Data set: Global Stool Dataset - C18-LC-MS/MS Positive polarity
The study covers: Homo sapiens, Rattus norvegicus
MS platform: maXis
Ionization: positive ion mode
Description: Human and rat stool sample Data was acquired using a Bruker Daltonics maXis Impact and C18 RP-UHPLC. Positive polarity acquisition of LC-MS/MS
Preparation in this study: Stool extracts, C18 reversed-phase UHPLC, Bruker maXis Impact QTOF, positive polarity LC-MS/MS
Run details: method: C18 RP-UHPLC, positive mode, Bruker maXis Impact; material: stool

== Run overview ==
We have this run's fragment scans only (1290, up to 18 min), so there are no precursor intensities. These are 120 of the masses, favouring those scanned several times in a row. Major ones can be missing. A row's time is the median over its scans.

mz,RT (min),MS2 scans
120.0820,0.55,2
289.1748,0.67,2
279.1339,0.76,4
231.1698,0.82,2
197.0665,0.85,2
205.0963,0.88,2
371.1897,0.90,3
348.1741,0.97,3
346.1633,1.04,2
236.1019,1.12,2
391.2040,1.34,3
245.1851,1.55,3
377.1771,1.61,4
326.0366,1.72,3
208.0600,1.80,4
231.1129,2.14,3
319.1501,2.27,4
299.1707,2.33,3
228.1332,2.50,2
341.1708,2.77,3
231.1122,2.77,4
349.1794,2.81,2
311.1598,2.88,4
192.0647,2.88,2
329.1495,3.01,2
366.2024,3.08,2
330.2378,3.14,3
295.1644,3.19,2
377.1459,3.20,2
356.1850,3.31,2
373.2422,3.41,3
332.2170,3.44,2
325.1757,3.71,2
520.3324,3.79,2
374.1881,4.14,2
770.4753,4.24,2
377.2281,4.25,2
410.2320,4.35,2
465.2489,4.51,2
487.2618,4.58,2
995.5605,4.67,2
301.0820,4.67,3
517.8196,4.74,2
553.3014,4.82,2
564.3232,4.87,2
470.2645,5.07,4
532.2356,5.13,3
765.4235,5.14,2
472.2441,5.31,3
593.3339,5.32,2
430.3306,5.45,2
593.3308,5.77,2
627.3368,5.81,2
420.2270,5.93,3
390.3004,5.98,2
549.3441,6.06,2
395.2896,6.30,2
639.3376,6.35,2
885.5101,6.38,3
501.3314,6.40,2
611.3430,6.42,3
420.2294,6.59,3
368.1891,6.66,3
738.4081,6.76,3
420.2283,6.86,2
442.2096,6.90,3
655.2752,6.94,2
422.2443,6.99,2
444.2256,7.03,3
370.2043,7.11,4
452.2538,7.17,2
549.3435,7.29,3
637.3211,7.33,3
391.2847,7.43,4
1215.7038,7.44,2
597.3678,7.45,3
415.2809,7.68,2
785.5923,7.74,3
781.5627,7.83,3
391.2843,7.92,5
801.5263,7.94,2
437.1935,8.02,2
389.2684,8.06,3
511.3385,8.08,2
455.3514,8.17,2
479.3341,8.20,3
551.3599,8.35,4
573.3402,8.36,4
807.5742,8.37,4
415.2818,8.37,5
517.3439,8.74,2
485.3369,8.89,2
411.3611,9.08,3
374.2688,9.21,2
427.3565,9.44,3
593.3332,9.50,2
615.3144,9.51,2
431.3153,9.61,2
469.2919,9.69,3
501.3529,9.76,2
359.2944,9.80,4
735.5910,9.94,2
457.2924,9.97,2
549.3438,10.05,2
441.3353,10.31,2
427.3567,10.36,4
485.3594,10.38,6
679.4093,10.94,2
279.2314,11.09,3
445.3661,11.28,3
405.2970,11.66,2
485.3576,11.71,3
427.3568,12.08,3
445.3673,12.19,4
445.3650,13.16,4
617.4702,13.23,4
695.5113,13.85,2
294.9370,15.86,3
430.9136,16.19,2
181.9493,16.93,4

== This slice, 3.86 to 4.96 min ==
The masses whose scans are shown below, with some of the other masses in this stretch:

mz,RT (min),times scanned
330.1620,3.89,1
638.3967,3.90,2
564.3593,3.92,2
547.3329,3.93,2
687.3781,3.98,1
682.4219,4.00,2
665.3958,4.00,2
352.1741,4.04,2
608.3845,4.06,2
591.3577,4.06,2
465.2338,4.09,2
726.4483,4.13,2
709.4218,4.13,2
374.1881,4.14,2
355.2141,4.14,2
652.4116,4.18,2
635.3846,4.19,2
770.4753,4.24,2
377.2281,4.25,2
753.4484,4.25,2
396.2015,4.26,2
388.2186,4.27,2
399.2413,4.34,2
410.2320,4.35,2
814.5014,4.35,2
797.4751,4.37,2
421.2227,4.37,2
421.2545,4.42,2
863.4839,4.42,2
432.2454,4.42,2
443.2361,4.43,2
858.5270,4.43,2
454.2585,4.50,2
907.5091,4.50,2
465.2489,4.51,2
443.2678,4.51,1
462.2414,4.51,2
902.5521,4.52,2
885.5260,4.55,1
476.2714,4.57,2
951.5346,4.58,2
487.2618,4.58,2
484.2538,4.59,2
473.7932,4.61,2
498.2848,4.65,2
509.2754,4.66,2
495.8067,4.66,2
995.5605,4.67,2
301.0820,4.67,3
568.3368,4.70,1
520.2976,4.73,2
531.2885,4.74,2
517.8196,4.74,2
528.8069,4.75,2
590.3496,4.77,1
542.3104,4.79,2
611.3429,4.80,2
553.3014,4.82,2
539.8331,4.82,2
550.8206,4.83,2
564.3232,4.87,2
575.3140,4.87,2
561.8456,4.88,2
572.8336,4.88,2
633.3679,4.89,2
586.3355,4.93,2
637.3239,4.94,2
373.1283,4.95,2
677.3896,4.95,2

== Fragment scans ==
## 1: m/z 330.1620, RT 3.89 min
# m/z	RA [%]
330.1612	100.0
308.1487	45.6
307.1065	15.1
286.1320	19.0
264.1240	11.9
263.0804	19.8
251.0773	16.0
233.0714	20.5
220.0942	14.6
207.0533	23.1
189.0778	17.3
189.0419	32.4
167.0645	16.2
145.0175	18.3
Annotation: Reads as metal adduct ion. Confidence 0.60.

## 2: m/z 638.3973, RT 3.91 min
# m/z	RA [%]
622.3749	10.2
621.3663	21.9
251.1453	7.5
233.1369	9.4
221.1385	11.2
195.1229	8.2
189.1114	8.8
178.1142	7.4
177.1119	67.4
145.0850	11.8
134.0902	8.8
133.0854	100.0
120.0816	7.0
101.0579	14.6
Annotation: C27H60NO15+; most likely C27H56O15 as [M+NH4]+. No structure assigned. Confidence 0.83.
Ranked candidates for C27H56O15 [M+NH4]+:
- OCCOCCOCCOCCOCCOCCOCC(O)COCCOCCOCCOCCOCCOCCO (in silico): 0.15
- COC(O)COCCOCCOCCOCCOCCOCCOCCOCCOCCOCCOCCOCCO: 0.03
- other: 0.82
Assigned peaks:
- 133.0854 C6H13O3+
- 145.0850 C7H13O3+
- 177.1119 C8H17O4+
- 189.1114 C9H17O4+
- 195.1229 C8H19O5+
- 221.1385 C10H21O5+
- 233.1369 C11H21O5+
- 621.3663 C27H57O15+

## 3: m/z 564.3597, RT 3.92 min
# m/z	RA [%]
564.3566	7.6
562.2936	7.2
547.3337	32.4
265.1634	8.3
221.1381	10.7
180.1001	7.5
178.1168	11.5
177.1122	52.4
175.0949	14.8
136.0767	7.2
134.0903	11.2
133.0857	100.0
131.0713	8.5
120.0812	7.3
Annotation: [M+NH4]+ of C24H50O13, probably dodecaethylene glycol, OCCOCCOCCOCCOCCOCCOCCOCCOCCOCCOCCOCCO. Confidence 0.77.
Ranked candidates for C24H50O13 [M+NH4]+:
- dodecaethylene glycol, OCCOCCOCCOCCOCCOCCOCCOCCOCCOCCOCCOCCO: 0.77
- other: 0.23
Assigned peaks:
- 133.0857 C6H13O3+ from *CCOCCOCCO
- 175.0949 C8H15O4+
- 177.1122 C8H17O4+ from *CCOCCOCCOCCO
- 221.1381 C10H21O5+ from *CCOCCOCCOCCOCCO
- 265.1634 C12H25O6+ from *CCOCCOCCOCCOCCOCCO
- 547.3337 C24H51O13+
- 564.3566 C24H54NO13+ (precursor)

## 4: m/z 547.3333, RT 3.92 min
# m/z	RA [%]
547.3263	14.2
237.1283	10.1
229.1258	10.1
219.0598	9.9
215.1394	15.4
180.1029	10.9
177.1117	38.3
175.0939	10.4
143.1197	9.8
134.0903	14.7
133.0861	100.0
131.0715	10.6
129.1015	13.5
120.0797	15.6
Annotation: Comes out with scan 3, and the two masses fit one molecule, C24H50O13, as [M+NH4]+ there and [M+H]+ here. Going by this scan only: By mass alone: 133.0861 C6H13O3+. Commonly read as 133.0861 (polyethylene glycol unit), though other structures fit.

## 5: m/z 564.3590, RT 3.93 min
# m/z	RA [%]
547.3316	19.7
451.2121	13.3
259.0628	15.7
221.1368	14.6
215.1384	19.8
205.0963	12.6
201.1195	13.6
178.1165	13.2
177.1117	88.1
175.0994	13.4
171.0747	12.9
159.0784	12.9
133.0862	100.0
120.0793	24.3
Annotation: Composition C24H54NO13+; not identified further. Confidence 0.96. Class: Organooxygen compounds.
Assigned peaks:
- 133.0862 C6H13O3+
- 175.0994 C11H13NO+•
- 177.1117 C8H17O4+
- 221.1368 C10H21O5+
- 547.3316 C24H51O13+

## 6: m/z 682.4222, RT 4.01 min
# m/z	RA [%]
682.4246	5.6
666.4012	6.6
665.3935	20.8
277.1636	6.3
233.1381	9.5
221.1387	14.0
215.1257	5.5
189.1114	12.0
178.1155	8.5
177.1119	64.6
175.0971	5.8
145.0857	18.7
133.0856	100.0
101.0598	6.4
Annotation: C29H64NO16+; most likely C29H60O16 as [M+NH4]+. No structure assigned. Confidence 0.77.
Ranked candidates for C29H60O16 [M+NH4]+:
- OCCOCCOCCOCCOCCOCCOCCOCC(O)COCCOCCOCCOCCOCCOCCO (in silico): 0.12
- COC(O)COCCOCCOCCOCCOCCOCCOCCOCCOCCOCCOCCOCCOCCO: 0.05
- OCCOCCOCCOCCOCCOCCOCC(O)CC(O)COCCOCCOCCOCCOCCOCCO (in silico): 0.04
- other: 0.79
Assigned peaks:
- 101.0598 C5H9O2+
- 133.0856 C6H13O3+
- 145.0857 C7H13O3+
- 175.0971 C8H15O4+
- 177.1119 C8H17O4+
- 189.1114 C9H17O4+
- 215.1257 C11H19O4+
- 221.1387 C10H21O5+
- 233.1381 C11H21O5+
- 277.1636 C13H25O6+
- 665.3935 C29H61O16+
- 682.4246 C29H64NO16+ (precursor)

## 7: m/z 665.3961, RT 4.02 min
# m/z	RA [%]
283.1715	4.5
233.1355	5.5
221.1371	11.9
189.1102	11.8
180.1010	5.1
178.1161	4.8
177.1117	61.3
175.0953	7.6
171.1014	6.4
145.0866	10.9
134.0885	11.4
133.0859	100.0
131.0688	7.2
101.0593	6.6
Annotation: Comes out with scan 6, and the two masses fit one molecule, C29H60O16, as [M+NH4]+ there and [M+H]+ here. The ion is then C29H61O16+.
Assigned peaks:
- 101.0593 C5H9O2+
- 133.0859 C6H13O3+
- 145.0866 C7H13O3+
- 171.1014 C9H15O3+
- 175.0953 C8H15O4+
- 177.1117 C8H17O4+
- 221.1371 C10H21O5+

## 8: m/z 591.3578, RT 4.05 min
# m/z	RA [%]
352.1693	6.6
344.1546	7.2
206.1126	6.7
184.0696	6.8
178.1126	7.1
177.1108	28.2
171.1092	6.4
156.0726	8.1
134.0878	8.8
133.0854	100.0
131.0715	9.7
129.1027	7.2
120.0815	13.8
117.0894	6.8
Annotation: By mass alone: 129.1027 C6H13N2O+, 120.0815 C8H10N+.

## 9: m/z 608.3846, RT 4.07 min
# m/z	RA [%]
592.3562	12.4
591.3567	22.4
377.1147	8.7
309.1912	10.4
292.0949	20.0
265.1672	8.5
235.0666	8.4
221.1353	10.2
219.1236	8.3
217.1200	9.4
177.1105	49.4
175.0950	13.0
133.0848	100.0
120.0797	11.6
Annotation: [M+NH4]+ of C26H54O14, probably HO-PEG13-OH, OCCOCCOCCOCCOCCOCCOCCOCCOCCOCCOCCOCCOCCO. Confidence 0.79. Class: Organooxygen compounds.
Ranked candidates for C26H54O14 [M+NH4]+:
- HO-PEG13-OH, OCCOCCOCCOCCOCCOCCOCCOCCOCCOCCOCCOCCOCCO: 0.79
- other: 0.21
Assigned peaks:
- 133.0848 C6H13O3+ from *CCOCCOCCO
- 175.0950 C8H15O4+
- 177.1105 C8H17O4+ from *CCOCCOCCOCCO
- 219.1236 C10H19O5+
- 309.1912 C14H29O7+ from *CCOCCOCCOCCOCCOCCOCCO
- 591.3567 C26H55O14+
- 592.3562 C25H54NO14+

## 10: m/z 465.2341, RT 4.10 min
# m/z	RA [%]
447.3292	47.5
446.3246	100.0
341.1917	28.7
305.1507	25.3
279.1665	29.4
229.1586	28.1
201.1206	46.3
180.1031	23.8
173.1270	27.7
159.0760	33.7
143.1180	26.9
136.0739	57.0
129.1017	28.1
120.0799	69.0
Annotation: Tentative composition C22H33N4O7+. A better scan would help confirm this. Confidence 0.78.
Assigned peaks:
- 120.0799 C8H10N+
- 129.1017 C6H13N2O+
- 136.0739 C6H8N4+•
- 143.1180 C7H15N2O+
- 159.0760 C6H11N2O3+
- 173.1270 C8H17N2O2+
- 229.1586 C16H21O+
- 279.1665 C10H23N4O5+
- 341.1917 C16H27N3O5+•

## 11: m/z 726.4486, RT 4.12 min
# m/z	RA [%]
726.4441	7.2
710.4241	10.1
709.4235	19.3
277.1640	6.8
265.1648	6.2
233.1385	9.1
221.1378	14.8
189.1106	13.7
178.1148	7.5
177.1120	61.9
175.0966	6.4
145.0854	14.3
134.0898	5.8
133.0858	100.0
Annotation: C31H68NO17+; most likely C31H64O17 as [M+NH4]+. No structure assigned. Confidence 0.77.
Ranked candidates for C31H64O17 [M+NH4]+:
- OCCOCCOCCOCCOCCOCCOCCOCC(O)COCCOCCOCCOCCOCCOCCOCCO (in silico): 0.10
- other: 0.90
Assigned peaks:
- 133.0858 C6H13O3+
- 145.0854 C7H13O3+
- 175.0966 C8H15O4+
- 177.1120 C8H17O4+
- 189.1106 C9H17O4+
- 221.1378 C10H21O5+
- 233.1385 C11H21O5+
- 265.1648 C12H25O6+
- 277.1640 C13H25O6+
- 709.4235 C31H65O17+
- 726.4441 C31H68NO17+ (precursor)

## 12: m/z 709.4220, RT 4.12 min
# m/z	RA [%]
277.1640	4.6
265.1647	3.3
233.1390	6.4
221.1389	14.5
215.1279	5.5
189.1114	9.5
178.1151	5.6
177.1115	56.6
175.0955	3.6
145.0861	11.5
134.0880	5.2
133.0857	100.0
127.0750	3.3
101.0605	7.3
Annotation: Appears at about the same time as scan 11, and together they fit one molecule, C31H64O17, as [M+NH4]+ there and [M+H]+ here. That would make the ion C31H65O17+.
Assigned peaks:
- 101.0605 C5H9O2+
- 133.0857 C6H13O3+
- 145.0861 C7H13O3+
- 177.1115 C8H17O4+
- 189.1114 C9H17O4+
- 215.1279 C11H19O4+
- 221.1389 C10H21O5+
- 233.1390 C11H21O5+
- 277.1640 C13H25O6+

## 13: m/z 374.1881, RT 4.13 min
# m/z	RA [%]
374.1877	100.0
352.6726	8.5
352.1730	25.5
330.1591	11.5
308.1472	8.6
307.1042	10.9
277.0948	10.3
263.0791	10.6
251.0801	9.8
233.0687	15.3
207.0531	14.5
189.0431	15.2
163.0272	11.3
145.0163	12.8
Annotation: Tentative composition C20H25FN3O3+. A better scan would help confirm this.

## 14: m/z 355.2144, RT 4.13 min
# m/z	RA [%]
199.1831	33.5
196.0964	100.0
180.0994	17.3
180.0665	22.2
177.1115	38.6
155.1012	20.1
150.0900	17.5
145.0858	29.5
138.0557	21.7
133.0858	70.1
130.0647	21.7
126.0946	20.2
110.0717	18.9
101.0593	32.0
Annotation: By mass alone: 138.0557 C7H8NO2+, 130.0647 C9H8N+. Commonly read as 130.0647 (indole methylene), though other structures fit.

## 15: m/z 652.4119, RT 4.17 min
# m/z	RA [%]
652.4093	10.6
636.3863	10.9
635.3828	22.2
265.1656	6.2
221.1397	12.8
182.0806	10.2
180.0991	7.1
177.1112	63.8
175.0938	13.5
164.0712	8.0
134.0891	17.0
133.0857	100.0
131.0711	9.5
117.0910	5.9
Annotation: [M+NH4]+ of C28H58O15, probably HO-PEG14-OH, OCCOCCOCCOCCOCCOCCOCCOCCOCCOCCOCCOCCOCCOCCO. Confidence 0.81. Class: Organooxygen compounds.
Ranked candidates for C28H58O15 [M+NH4]+:
- HO-PEG14-OH, OCCOCCOCCOCCOCCOCCOCCOCCOCCOCCOCCOCCOCCOCCO: 0.81
- other: 0.19
Assigned peaks:
- 117.0910 C6H13O2+
- 131.0711 C6H11O3+
- 133.0857 C6H13O3+ from *CCOCCOCCO
- 164.0712 C9H10NO2+
- 177.1112 C8H17O4+ from *CCOCCOCCOCCO
- 182.0806 C9H12NO3+
- 221.1397 C13H19NO2+•
- 265.1656 C12H25O6+ from *CCOCCOCCOCCOCCOCCO
- 635.3828 C28H59O15+
- 652.4093 C28H62NO15+ (precursor)

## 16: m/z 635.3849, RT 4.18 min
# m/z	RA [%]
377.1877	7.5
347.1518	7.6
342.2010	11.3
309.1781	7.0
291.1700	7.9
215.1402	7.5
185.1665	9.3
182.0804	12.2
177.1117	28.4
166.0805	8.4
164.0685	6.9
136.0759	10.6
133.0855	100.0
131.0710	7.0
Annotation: Appears at about the same time as scan 15, and the two masses fit one molecule, C28H58O15, as [M+NH4]+ there and [M+H]+ here. [M+H]+ of C28H58O15, probably HO-PEG14-OH, OCCOCCOCCOCCOCCOCCOCCOCCOCCOCCOCCOCCOCCOCCO. Confidence 0.84.
Ranked candidates for C28H58O15 [M+H]+:
- HO-PEG14-OH, OCCOCCOCCOCCOCCOCCOCCOCCOCCOCCOCCOCCOCCOCCO: 0.84
- COC(COCCO)COCC(COCC(COCC(COCC(COCC(COCCO)OC)OC)OC)OC)OC: 0.05
- other: 0.11
Assigned peaks:
- 131.0710 C6H11O3+
- 133.0855 C6H13O3+ from *CCOCCOCCO
- 177.1117 C8H17O4+ from *CCOCCOCCOCCO
- 342.2010 C18H30O6+•
- 347.1518 C12H27O11+

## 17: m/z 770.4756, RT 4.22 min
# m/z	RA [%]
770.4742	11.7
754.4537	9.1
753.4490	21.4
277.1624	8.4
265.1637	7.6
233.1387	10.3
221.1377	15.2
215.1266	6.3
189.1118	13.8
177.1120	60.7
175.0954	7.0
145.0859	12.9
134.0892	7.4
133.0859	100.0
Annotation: Tentative composition C33H72NO18+. Confidence 0.65.
Assigned peaks:
- 133.0859 C6H13O3+
- 145.0859 C7H13O3+
- 175.0954 C8H15O4+
- 177.1120 C8H17O4+
- 189.1118 C9H17O4+
- 215.1266 C11H19O4+
- 221.1377 C10H21O5+
- 233.1387 C11H21O5+
- 265.1637 C12H25O6+
- 277.1624 C13H25O6+
- 753.4490 C33H69O18+
- 770.4742 C33H72NO18+ (precursor)

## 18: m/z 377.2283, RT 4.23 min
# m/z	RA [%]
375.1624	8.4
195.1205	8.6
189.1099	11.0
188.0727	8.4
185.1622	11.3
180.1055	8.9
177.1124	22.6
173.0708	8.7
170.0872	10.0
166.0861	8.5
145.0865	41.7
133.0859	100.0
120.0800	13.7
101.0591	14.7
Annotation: By mass alone: 120.0800 C8H10N+.

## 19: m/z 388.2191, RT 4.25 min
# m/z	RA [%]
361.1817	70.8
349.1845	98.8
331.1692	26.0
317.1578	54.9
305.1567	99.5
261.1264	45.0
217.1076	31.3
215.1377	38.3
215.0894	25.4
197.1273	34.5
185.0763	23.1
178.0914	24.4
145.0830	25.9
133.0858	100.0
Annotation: Not annotated.

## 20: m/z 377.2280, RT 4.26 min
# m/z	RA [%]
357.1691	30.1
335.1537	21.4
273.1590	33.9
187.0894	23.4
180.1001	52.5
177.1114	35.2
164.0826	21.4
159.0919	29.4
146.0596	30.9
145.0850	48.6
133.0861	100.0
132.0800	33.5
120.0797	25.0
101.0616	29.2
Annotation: By mass alone: 132.0800 C9H10N+. Candidate ion formulas, none certain: C17H33N2O7+ 0.18.

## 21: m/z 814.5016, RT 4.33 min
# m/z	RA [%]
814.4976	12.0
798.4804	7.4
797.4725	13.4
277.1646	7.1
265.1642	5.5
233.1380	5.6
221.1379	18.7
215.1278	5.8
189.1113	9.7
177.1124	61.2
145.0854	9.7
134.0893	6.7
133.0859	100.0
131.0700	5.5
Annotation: Tentative composition C35H76NO19+. Confidence 0.65.
Assigned peaks:
- 131.0700 C6H11O3+
- 133.0859 C6H13O3+
- 145.0854 C7H13O3+
- 177.1124 C8H17O4+
- 189.1113 C9H17O4+
- 215.1278 C11H19O4+
- 221.1379 C10H21O5+
- 233.1380 C11H21O5+
- 265.1642 C12H25O6+
- 277.1646 C13H25O6+
- 797.4725 C35H73O19+
- 814.4976 C35H76NO19+ (precursor)

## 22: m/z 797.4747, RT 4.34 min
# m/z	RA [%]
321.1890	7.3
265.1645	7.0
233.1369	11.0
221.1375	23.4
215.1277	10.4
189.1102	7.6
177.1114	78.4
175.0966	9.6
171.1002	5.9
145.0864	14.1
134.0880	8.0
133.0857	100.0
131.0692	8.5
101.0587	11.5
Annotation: Tentative composition C35H73O19+. Confidence 0.61.
Assigned peaks:
- 101.0587 C5H9O2+
- 131.0692 C6H11O3+
- 133.0857 C6H13O3+
- 145.0864 C7H13O3+
- 171.1002 C9H15O3+
- 175.0966 C8H15O4+
- 177.1114 C8H17O4+
- 215.1277 C11H19O4+
- 221.1375 C10H21O5+
- 233.1369 C11H21O5+
- 265.1645 C12H25O6+
- 321.1890 C15H29O7+

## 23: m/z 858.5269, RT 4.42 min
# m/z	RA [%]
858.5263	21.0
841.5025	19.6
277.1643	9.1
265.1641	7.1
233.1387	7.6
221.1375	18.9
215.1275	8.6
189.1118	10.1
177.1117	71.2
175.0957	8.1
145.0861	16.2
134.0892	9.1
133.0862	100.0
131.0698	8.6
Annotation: Neutral losses: NH3 to 841.5025. By mass alone: 145.0861 C7H13O3+, 133.0862 C6H13O3+. Commonly read as 133.0862 (polyethylene glycol unit), though other structures fit.

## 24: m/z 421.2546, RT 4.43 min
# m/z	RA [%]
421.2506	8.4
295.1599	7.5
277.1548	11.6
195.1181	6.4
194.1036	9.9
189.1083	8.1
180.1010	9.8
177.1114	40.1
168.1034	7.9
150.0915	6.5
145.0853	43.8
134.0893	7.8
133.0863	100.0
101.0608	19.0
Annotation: By mass alone: 150.0915 C9H12NO+, 133.0863 C6H13O3+. Commonly read as 133.0863 (polyethylene glycol unit), though other structures fit.

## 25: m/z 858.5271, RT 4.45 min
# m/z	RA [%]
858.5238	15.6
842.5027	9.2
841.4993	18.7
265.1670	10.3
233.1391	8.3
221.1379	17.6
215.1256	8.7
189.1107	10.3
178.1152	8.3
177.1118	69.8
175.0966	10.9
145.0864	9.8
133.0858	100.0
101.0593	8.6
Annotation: Neutral losses: NH3 to 841.4993. By mass alone: 145.0864 C7H13O3+.

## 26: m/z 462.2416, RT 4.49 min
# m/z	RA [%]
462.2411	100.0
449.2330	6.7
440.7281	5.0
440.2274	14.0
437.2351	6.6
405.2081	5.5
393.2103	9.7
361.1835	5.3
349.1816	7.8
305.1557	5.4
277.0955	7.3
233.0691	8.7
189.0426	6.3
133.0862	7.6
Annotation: By mass alone: 133.0862 C6H13O3+. Commonly read as 133.0862 (polyethylene glycol unit), though other structures fit.

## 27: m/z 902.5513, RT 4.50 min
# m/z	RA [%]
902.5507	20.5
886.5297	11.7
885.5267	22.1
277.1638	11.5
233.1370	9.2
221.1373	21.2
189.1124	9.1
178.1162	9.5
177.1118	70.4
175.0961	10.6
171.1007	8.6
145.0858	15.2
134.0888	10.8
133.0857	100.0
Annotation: Neutral losses: NH3 to 885.5267.

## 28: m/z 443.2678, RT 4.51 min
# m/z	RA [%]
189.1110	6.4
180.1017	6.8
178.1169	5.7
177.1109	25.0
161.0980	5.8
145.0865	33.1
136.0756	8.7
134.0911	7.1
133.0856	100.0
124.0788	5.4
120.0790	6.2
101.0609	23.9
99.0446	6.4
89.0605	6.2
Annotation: By mass alone: 99.0446 C5H7O2+, 89.0605 C4H9O2+.

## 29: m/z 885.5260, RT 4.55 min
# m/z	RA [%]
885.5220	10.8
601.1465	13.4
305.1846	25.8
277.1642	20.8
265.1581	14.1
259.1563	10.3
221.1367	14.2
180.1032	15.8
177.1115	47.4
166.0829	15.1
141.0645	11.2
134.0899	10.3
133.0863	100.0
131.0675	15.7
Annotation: By mass alone: 133.0863 C6H13O3+. Commonly read as 133.0863 (polyethylene glycol unit), though other structures fit.

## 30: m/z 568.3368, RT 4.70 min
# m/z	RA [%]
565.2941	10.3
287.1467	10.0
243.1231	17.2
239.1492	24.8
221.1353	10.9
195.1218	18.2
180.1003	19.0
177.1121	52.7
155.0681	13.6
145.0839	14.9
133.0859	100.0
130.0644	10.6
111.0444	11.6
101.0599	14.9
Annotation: By mass alone: 130.0644 C9H8N+, 111.0444 C6H7O2+.

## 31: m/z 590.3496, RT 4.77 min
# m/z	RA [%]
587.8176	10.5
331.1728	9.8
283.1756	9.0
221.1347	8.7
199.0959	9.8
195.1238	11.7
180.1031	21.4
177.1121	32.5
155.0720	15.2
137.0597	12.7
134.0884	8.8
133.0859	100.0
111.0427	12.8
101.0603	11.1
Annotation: By mass alone: 101.0603 C5H9O2+.

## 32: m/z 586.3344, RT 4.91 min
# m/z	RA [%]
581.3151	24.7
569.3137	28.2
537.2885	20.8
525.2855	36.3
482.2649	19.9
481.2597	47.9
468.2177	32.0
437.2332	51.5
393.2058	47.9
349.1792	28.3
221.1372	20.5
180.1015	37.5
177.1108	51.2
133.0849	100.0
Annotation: Not annotated.

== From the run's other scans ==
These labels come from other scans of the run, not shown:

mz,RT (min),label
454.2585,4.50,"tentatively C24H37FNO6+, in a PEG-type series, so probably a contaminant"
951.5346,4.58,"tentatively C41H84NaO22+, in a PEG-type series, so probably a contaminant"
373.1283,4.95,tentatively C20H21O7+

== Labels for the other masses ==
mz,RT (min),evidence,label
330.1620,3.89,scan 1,"probably a metal adduct ion, in a PEG-type series, so probably a contaminant"
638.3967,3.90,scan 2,"probably C27H56O15 [M+NH4]+, in a PEG-type series, so probably a contaminant"
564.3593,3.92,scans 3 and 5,"likely dodecaethylene glycol, C24H50O13 [M+NH4]+, usually a lab contaminant"
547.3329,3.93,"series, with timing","probably [M+H]+ of the molecule that gives 564.3593 (likely dodecaethylene glycol), usually a lab contaminant"
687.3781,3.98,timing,"probably [M+Na]+ of the molecule that gives 665.3958 (C29H60O16), in a PEG-type series, so probably a contaminant"
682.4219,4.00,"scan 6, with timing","probably [M+NH4]+ of the molecule that gives 665.3958 (C29H60O16), in a PEG-type series, so probably a contaminant"
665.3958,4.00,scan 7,"probably C29H60O16 [M+H]+, in a PEG-type series, so probably a contaminant"
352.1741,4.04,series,"probably a PEG-type polymer or detergent, in a series 44.026 Da apart in neutral mass"
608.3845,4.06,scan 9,"likely HO-PEG13-OH, C26H54O14 [M+NH4]+, usually a lab contaminant"
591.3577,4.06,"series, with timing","probably [M+H]+ of the molecule that gives 608.3845 (likely HO-PEG13-OH), usually a lab contaminant"
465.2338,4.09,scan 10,tentatively C22H33N4O7+
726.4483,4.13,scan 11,"probably C31H64O17 [M+NH4]+, in a PEG-type series, so probably a contaminant"
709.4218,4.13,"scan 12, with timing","probably [M+H]+ of the molecule that gives 726.4483 (C31H64O17), in a PEG-type series, so probably a contaminant"
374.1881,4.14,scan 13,tentatively C20H25FN3O3+
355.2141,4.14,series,"probably a PEG-type polymer or detergent, in a series 44.026 Da apart in neutral mass"
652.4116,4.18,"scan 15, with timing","probably [M+NH4]+ of the molecule that gives 635.3846 (likely HO-PEG14-OH), usually a lab contaminant"
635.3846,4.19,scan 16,"likely HO-PEG14-OH, C28H58O15 [M+H]+, usually a lab contaminant"
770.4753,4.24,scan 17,"tentatively C33H72NO18+, in a PEG-type series, so probably a contaminant"
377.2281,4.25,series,"probably a PEG-type polymer or detergent, in a series 44.026 Da apart in neutral mass"
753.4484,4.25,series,"probably a PEG-type polymer or detergent, in a series 44.026 Da apart in neutral mass"
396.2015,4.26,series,"probably a PEG-type polymer or detergent, in a series 44.026 Da apart in neutral mass"
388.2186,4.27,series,"probably a PEG-type polymer or detergent, in a series 44.026 Da apart in neutral mass"
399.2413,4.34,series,"probably a PEG-type polymer or detergent, in a series 44.026 Da apart in neutral mass"
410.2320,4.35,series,"probably a PEG-type polymer or detergent, in a series 44.026 Da apart in neutral mass"
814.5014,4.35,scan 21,"tentatively C35H76NO19+, in a PEG-type series, so probably a contaminant"
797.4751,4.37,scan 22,"tentatively C35H73O19+, in a PEG-type series, so probably a contaminant"
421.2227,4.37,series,"probably a PEG-type polymer or detergent, in a series 44.026 Da apart in neutral mass"
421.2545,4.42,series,"probably a PEG-type polymer or detergent, in a series 44.026 Da apart in neutral mass"
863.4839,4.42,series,"probably a PEG-type polymer or detergent, in a series 44.026 Da apart in neutral mass"
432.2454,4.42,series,"probably a PEG-type polymer or detergent, in a series 44.026 Da apart in neutral mass"
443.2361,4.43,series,"probably a PEG-type polymer or detergent, in a series 44.026 Da apart in neutral mass"
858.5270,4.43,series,"probably a PEG-type polymer or detergent, in a series 44.026 Da apart in neutral mass"
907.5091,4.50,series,"probably a PEG-type polymer or detergent, in a series 44.026 Da apart in neutral mass"
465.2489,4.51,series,"probably a PEG-type polymer or detergent, in a series 44.026 Da apart in neutral mass"
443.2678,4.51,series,"probably a PEG-type polymer or detergent, in a series 44.026 Da apart in neutral mass"
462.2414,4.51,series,"probably a PEG-type polymer or detergent, in a series 44.026 Da apart in neutral mass"
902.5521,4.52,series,"probably a PEG-type polymer or detergent, in a series 44.026 Da apart in neutral mass"
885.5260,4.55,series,"probably a PEG-type polymer or detergent, in a series 44.026 Da apart in neutral mass"
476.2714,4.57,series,"probably a PEG-type polymer or detergent, in a series 44.026 Da apart in neutral mass"
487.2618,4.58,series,"probably a PEG-type polymer or detergent, in a series 44.026 Da apart in neutral mass"
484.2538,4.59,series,"probably a PEG-type polymer or detergent, in a series 44.026 Da apart in neutral mass"
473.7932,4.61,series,"probably a PEG-type polymer or detergent, in a series 44.026 Da apart in neutral mass"
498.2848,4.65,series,"probably a PEG-type polymer or detergent, in a series 44.026 Da apart in neutral mass"
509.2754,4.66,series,"probably a PEG-type polymer or detergent, in a series 44.026 Da apart in neutral mass"
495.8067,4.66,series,"probably a PEG-type polymer or detergent, in a series 44.026 Da apart in neutral mass"
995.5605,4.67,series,"probably a PEG-type polymer or detergent, in a series 44.026 Da apart in neutral mass"
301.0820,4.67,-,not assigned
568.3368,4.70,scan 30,not assigned
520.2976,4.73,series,"probably a PEG-type polymer or detergent, in a series 44.026 Da apart in neutral mass"
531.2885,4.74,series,"probably a PEG-type polymer or detergent, in a series 44.026 Da apart in neutral mass"
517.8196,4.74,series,"probably a PEG-type polymer or detergent, in a series 44.026 Da apart in neutral mass"
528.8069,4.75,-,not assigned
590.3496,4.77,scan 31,not assigned
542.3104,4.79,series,"probably a PEG-type polymer or detergent, in a series 44.026 Da apart in neutral mass"
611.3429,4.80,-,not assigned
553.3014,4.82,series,"probably a PEG-type polymer or detergent, in a series 44.026 Da apart in neutral mass"
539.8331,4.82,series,"probably a PEG-type polymer or detergent, in a series 44.026 Da apart in neutral mass"
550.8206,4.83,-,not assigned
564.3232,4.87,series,"probably a PEG-type polymer or detergent, in a series 44.026 Da apart in neutral mass"
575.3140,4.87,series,"probably a PEG-type polymer or detergent, in a series 44.026 Da apart in neutral mass"
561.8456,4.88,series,"probably a PEG-type polymer or detergent, in a series 44.026 Da apart in neutral mass"
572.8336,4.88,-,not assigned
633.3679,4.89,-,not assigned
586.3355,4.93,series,"probably a PEG-type polymer or detergent, in a series 44.026 Da apart in neutral mass"
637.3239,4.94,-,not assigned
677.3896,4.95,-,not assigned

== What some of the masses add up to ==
- At 3.92 min, 2 masses probably come from one molecule, likely dodecaethylene glycol (C24H50O13), usually a lab contaminant: 564.3593 [M+NH4]+ and 547.3329 [M+H]+.
- At 4.00 min, 3 masses probably come from one molecule, C29H60O16, in a PEG-type series, so probably a contaminant: 665.3958 [M+H]+, 687.3781 [M+Na]+ and 682.4219 [M+NH4]+.
- At 4.06 min, 2 masses probably come from one molecule, likely HO-PEG13-OH (C26H54O14), usually a lab contaminant: 608.3845 [M+NH4]+ and 591.3577 [M+H]+.
- At 4.13 min, 2 masses probably come from one molecule, C31H64O17, in a PEG-type series, so probably a contaminant: 726.4483 [M+NH4]+ and 709.4218 [M+H]+.
- At 4.19 min, 2 masses probably come from one molecule, likely HO-PEG14-OH (C28H58O15), usually a lab contaminant: 635.3846 [M+H]+ and 652.4116 [M+NH4]+.